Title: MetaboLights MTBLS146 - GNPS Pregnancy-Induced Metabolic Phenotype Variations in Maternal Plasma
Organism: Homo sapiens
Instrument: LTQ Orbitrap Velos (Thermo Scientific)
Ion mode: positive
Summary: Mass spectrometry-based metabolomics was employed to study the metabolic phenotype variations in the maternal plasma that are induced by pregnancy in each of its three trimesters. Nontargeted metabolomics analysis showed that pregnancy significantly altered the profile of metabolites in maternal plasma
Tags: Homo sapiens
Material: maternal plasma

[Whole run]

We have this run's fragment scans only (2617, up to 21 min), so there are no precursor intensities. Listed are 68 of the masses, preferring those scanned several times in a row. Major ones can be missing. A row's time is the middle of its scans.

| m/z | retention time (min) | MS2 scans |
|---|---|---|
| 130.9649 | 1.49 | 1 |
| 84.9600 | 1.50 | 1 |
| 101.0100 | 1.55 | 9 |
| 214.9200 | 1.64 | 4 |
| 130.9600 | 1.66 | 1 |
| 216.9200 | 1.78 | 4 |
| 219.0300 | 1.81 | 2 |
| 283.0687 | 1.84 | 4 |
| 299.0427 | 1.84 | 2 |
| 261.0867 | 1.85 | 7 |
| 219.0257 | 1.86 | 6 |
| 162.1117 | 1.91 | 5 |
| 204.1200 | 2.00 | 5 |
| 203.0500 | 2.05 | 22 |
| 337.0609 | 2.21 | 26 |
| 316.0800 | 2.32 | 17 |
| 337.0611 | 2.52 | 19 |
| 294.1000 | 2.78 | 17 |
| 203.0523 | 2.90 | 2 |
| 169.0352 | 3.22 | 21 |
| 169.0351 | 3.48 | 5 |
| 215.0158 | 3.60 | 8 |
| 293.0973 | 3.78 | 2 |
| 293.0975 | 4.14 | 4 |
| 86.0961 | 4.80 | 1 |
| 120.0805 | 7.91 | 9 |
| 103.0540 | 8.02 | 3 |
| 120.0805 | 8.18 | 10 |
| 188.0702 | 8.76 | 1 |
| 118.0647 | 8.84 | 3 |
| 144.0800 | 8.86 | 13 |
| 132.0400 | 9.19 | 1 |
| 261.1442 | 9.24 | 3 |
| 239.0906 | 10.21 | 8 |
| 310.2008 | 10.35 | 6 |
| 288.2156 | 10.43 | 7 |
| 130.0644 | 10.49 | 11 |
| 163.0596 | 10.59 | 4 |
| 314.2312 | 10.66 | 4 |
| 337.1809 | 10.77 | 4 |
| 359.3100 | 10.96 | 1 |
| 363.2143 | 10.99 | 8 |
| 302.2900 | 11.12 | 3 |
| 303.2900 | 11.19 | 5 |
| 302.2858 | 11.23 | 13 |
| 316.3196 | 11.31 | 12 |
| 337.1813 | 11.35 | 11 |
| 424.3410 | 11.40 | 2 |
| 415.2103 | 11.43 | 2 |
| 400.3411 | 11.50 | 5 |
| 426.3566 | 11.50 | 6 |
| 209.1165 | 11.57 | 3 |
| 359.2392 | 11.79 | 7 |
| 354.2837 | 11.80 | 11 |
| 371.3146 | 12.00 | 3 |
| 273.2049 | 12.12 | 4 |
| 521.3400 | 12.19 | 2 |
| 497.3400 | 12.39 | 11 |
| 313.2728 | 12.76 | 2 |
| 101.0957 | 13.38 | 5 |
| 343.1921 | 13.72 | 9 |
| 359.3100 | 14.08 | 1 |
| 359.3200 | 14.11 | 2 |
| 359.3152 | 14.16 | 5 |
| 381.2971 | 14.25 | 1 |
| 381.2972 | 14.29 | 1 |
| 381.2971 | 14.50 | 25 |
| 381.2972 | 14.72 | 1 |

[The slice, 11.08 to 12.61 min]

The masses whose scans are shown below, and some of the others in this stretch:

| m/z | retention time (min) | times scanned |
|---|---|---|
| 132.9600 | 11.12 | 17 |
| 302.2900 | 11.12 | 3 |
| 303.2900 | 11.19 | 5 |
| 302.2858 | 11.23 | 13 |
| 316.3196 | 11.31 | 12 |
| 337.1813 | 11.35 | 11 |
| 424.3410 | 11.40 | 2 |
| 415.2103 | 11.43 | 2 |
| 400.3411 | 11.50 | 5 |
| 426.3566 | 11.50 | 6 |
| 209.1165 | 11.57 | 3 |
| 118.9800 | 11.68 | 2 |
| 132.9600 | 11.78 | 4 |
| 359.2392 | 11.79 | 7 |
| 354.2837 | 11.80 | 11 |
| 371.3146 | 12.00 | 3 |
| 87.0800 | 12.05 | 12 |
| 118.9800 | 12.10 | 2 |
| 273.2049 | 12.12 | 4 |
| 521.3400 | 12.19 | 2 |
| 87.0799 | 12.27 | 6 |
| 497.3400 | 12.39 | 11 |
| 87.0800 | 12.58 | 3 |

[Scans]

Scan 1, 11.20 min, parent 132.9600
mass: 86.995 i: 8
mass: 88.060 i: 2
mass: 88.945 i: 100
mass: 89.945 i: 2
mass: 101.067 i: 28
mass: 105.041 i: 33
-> Likely inorganic or metal-containing ion. This scan alone may not settle the call. Estimated probability 0.78.

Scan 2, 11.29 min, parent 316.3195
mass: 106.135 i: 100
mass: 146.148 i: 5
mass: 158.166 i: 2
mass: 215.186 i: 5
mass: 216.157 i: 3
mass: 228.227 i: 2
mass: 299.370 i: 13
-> Tentative composition C19H42NO2+. This scan alone may not settle the call. Some main peaks are unassigned, so the spectrum may be mixed.

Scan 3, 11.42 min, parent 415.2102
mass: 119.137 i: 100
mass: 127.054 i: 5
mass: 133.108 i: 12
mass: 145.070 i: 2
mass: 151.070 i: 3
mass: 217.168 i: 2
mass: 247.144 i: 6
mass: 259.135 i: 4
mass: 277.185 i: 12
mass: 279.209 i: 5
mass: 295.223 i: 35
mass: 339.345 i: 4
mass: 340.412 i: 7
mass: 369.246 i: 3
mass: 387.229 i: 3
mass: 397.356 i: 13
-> Tentative composition C22H32NaO6+. This scan alone may not settle the call. Some main peaks are unassigned, so the spectrum may be mixed.

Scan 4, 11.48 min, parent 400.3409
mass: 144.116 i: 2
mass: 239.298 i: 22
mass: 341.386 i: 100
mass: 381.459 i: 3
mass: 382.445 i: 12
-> Tentative composition C23H46NO4+. This scan alone may not settle the call. Some main peaks are unassigned, so the spectrum may be mixed.

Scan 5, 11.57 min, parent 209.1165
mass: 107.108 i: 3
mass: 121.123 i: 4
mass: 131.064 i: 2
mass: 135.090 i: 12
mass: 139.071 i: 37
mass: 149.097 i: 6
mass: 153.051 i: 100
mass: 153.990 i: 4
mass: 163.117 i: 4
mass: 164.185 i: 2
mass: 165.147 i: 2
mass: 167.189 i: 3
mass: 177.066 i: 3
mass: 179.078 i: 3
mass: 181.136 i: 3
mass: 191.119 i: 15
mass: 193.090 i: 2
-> Ion formula C12H17O3+; adduct and structure open. This scan alone may not settle the call. Some main peaks are unassigned, so the spectrum may be mixed.

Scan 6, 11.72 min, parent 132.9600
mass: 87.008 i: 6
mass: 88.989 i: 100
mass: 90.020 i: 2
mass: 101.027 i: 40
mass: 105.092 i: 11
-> Likely inorganic or metal-containing ion. This scan alone may not settle the call. Estimated probability 0.78.

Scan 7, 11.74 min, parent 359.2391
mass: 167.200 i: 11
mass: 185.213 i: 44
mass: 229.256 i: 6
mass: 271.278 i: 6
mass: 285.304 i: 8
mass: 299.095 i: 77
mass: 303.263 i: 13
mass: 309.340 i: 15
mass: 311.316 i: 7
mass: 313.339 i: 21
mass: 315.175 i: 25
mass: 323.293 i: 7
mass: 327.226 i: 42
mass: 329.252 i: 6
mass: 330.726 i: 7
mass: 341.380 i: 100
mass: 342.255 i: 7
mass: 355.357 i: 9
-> Likely siloxane background ion. This scan alone may not settle the call. Estimated probability 0.93.

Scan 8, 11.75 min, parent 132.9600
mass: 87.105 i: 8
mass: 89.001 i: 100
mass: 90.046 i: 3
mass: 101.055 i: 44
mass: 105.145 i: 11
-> Likely inorganic or metal-containing ion. This scan alone may not settle the call. Estimated probability 0.78.

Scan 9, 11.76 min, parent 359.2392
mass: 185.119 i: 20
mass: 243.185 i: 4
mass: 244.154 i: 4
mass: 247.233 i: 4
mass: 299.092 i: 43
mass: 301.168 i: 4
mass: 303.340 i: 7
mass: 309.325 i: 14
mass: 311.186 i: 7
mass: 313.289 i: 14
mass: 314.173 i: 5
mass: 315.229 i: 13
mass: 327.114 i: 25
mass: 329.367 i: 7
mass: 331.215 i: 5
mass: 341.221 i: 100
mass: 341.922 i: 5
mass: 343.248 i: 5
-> Likely siloxane background ion. This scan alone may not settle the call. Estimated probability 0.93.

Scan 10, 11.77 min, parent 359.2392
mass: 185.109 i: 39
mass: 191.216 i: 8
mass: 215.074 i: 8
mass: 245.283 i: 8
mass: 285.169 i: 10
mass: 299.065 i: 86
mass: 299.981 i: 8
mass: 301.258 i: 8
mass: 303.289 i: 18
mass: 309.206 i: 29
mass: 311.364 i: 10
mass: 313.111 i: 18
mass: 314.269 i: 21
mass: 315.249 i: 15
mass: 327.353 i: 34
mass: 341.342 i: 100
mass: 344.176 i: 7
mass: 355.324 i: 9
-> Likely siloxane background ion. This scan alone may not settle the call. Estimated probability 0.93.

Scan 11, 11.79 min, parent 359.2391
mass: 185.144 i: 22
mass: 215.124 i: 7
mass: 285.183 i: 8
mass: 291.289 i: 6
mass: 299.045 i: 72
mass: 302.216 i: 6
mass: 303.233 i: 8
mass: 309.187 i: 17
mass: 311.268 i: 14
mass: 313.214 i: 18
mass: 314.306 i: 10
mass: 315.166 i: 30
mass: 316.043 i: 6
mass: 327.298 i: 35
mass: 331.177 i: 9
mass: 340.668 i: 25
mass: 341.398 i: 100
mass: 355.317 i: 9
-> Likely siloxane background ion. This scan alone may not settle the call. Estimated probability 0.93.

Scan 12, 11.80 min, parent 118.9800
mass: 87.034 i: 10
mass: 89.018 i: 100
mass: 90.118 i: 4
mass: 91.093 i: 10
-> Likely inorganic or metal-containing ion. This scan alone may not settle the call. Estimated probability 0.78.

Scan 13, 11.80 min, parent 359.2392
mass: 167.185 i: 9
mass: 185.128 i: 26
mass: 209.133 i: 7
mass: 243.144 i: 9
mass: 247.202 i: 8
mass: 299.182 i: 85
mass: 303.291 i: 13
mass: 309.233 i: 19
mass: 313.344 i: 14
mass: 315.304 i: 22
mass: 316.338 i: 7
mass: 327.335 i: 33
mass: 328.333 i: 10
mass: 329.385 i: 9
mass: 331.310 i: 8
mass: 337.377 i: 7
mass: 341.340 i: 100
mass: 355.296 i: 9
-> Likely siloxane background ion. This scan alone may not settle the call. Estimated probability 0.93.

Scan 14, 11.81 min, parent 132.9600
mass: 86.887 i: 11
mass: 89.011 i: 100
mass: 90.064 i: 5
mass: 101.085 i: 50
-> Likely inorganic or metal-containing ion. This scan alone may not settle the call. Estimated probability 0.78.

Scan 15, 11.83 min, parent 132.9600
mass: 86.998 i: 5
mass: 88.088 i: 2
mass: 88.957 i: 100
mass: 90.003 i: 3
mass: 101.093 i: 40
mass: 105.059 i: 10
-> Likely inorganic or metal-containing ion. This scan alone may not settle the call. Estimated probability 0.78.

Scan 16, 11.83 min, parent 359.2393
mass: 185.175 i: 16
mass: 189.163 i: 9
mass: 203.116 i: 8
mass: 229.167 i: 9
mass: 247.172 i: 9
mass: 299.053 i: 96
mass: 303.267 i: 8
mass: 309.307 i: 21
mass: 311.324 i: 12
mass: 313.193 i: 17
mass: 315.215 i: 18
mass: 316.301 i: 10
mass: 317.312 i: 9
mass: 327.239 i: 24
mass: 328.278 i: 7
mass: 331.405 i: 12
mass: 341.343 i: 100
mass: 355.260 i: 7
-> Likely siloxane background ion. This scan alone may not settle the call. Estimated probability 0.93.

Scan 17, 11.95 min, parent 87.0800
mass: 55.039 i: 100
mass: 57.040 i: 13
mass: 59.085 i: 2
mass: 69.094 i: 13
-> Tentative composition C5H11O+. This scan alone may not settle the call. Some main peaks are unassigned, so the spectrum may be mixed.

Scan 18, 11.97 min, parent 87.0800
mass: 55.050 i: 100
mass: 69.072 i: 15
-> Likely formula C5H10O ([M+H]+, ion C5H11O+). Some main peaks are unassigned, so the spectrum may be mixed.

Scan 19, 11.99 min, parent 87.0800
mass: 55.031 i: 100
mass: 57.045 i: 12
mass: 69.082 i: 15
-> Tentative composition C5H11O+. This scan alone may not settle the call. Some main peaks are unassigned, so the spectrum may be mixed.

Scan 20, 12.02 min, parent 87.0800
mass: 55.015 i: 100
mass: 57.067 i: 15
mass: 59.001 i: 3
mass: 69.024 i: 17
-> Tentative composition C5H11O+. This scan alone may not settle the call. Some main peaks are unassigned, so the spectrum may be mixed.

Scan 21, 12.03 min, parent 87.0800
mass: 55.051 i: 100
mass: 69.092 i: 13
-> Ion formula C5H11O+; adduct and structure open. This scan alone may not settle the call. Some main peaks are unassigned, so the spectrum may be mixed.

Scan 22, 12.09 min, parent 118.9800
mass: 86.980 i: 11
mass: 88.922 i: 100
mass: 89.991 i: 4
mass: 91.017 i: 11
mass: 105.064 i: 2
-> Likely inorganic or metal-containing ion. This scan alone may not settle the call. Estimated probability 0.78.

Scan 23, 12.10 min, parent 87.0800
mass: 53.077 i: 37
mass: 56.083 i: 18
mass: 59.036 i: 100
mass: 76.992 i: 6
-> Tentative composition C5H11O+. Some main peaks are unassigned, so the spectrum may be mixed.

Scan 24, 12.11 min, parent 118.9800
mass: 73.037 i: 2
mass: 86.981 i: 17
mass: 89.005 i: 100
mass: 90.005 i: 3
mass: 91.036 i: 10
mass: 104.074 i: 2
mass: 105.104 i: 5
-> Likely inorganic or metal-containing ion. This scan alone may not settle the call. Estimated probability 0.78.

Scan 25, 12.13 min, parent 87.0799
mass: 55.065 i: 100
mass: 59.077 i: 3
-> Tentative composition C5H11O+. Some main peaks are unassigned, so the spectrum may be mixed.

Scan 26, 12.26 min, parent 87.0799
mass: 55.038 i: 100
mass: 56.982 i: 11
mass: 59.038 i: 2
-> Tentative composition C5H11O+. Some main peaks are unassigned, so the spectrum may be mixed.

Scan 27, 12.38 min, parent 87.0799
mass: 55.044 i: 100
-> Tentative composition C5H11O+. This scan alone may not settle the call. Some main peaks are unassigned, so the spectrum may be mixed.

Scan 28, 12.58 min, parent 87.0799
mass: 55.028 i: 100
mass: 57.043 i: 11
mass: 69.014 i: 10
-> Tentative composition C5H11O+. Some main peaks are unassigned, so the spectrum may be mixed.

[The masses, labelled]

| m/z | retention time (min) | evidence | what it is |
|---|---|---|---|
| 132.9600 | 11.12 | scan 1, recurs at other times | probably an inorganic or metal-containing ion (perhaps background, or a peak's tail) |
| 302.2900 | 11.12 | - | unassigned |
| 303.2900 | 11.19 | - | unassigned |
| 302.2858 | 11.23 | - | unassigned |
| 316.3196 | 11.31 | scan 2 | tentatively C19H42NO2+ (the spectrum may be mixed) |
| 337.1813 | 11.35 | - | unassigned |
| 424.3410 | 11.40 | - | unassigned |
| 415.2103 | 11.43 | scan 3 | tentatively C22H32NaO6+ (the spectrum may be mixed) |
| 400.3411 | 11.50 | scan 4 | tentatively C23H46NO4+ (the spectrum may be mixed) |
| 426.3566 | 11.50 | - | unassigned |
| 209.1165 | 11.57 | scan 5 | probably C12H17O3+ (the spectrum may be mixed) |
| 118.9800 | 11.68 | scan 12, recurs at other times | probably an inorganic or metal-containing ion (perhaps background, or a peak's tail) |
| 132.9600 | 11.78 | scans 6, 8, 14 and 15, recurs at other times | probably an inorganic or metal-containing ion (perhaps background, or a peak's tail) |
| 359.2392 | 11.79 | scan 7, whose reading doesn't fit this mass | unassigned |
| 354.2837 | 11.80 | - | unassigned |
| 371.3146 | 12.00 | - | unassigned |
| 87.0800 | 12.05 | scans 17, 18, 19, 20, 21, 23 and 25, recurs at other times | probably C5H10O [M+H]+ (the spectrum may be mixed) (perhaps background, or a peak's tail) |
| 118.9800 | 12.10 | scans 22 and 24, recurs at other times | probably an inorganic or metal-containing ion (perhaps background, or a peak's tail) |
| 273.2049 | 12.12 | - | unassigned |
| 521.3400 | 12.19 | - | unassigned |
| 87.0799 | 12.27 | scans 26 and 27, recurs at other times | tentatively C5H11O+ (the spectrum may be mixed) (perhaps background, or a peak's tail) |
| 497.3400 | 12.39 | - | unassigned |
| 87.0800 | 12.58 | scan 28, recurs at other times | tentatively C5H11O+ (the spectrum may be mixed) (perhaps background, or a peak's tail) |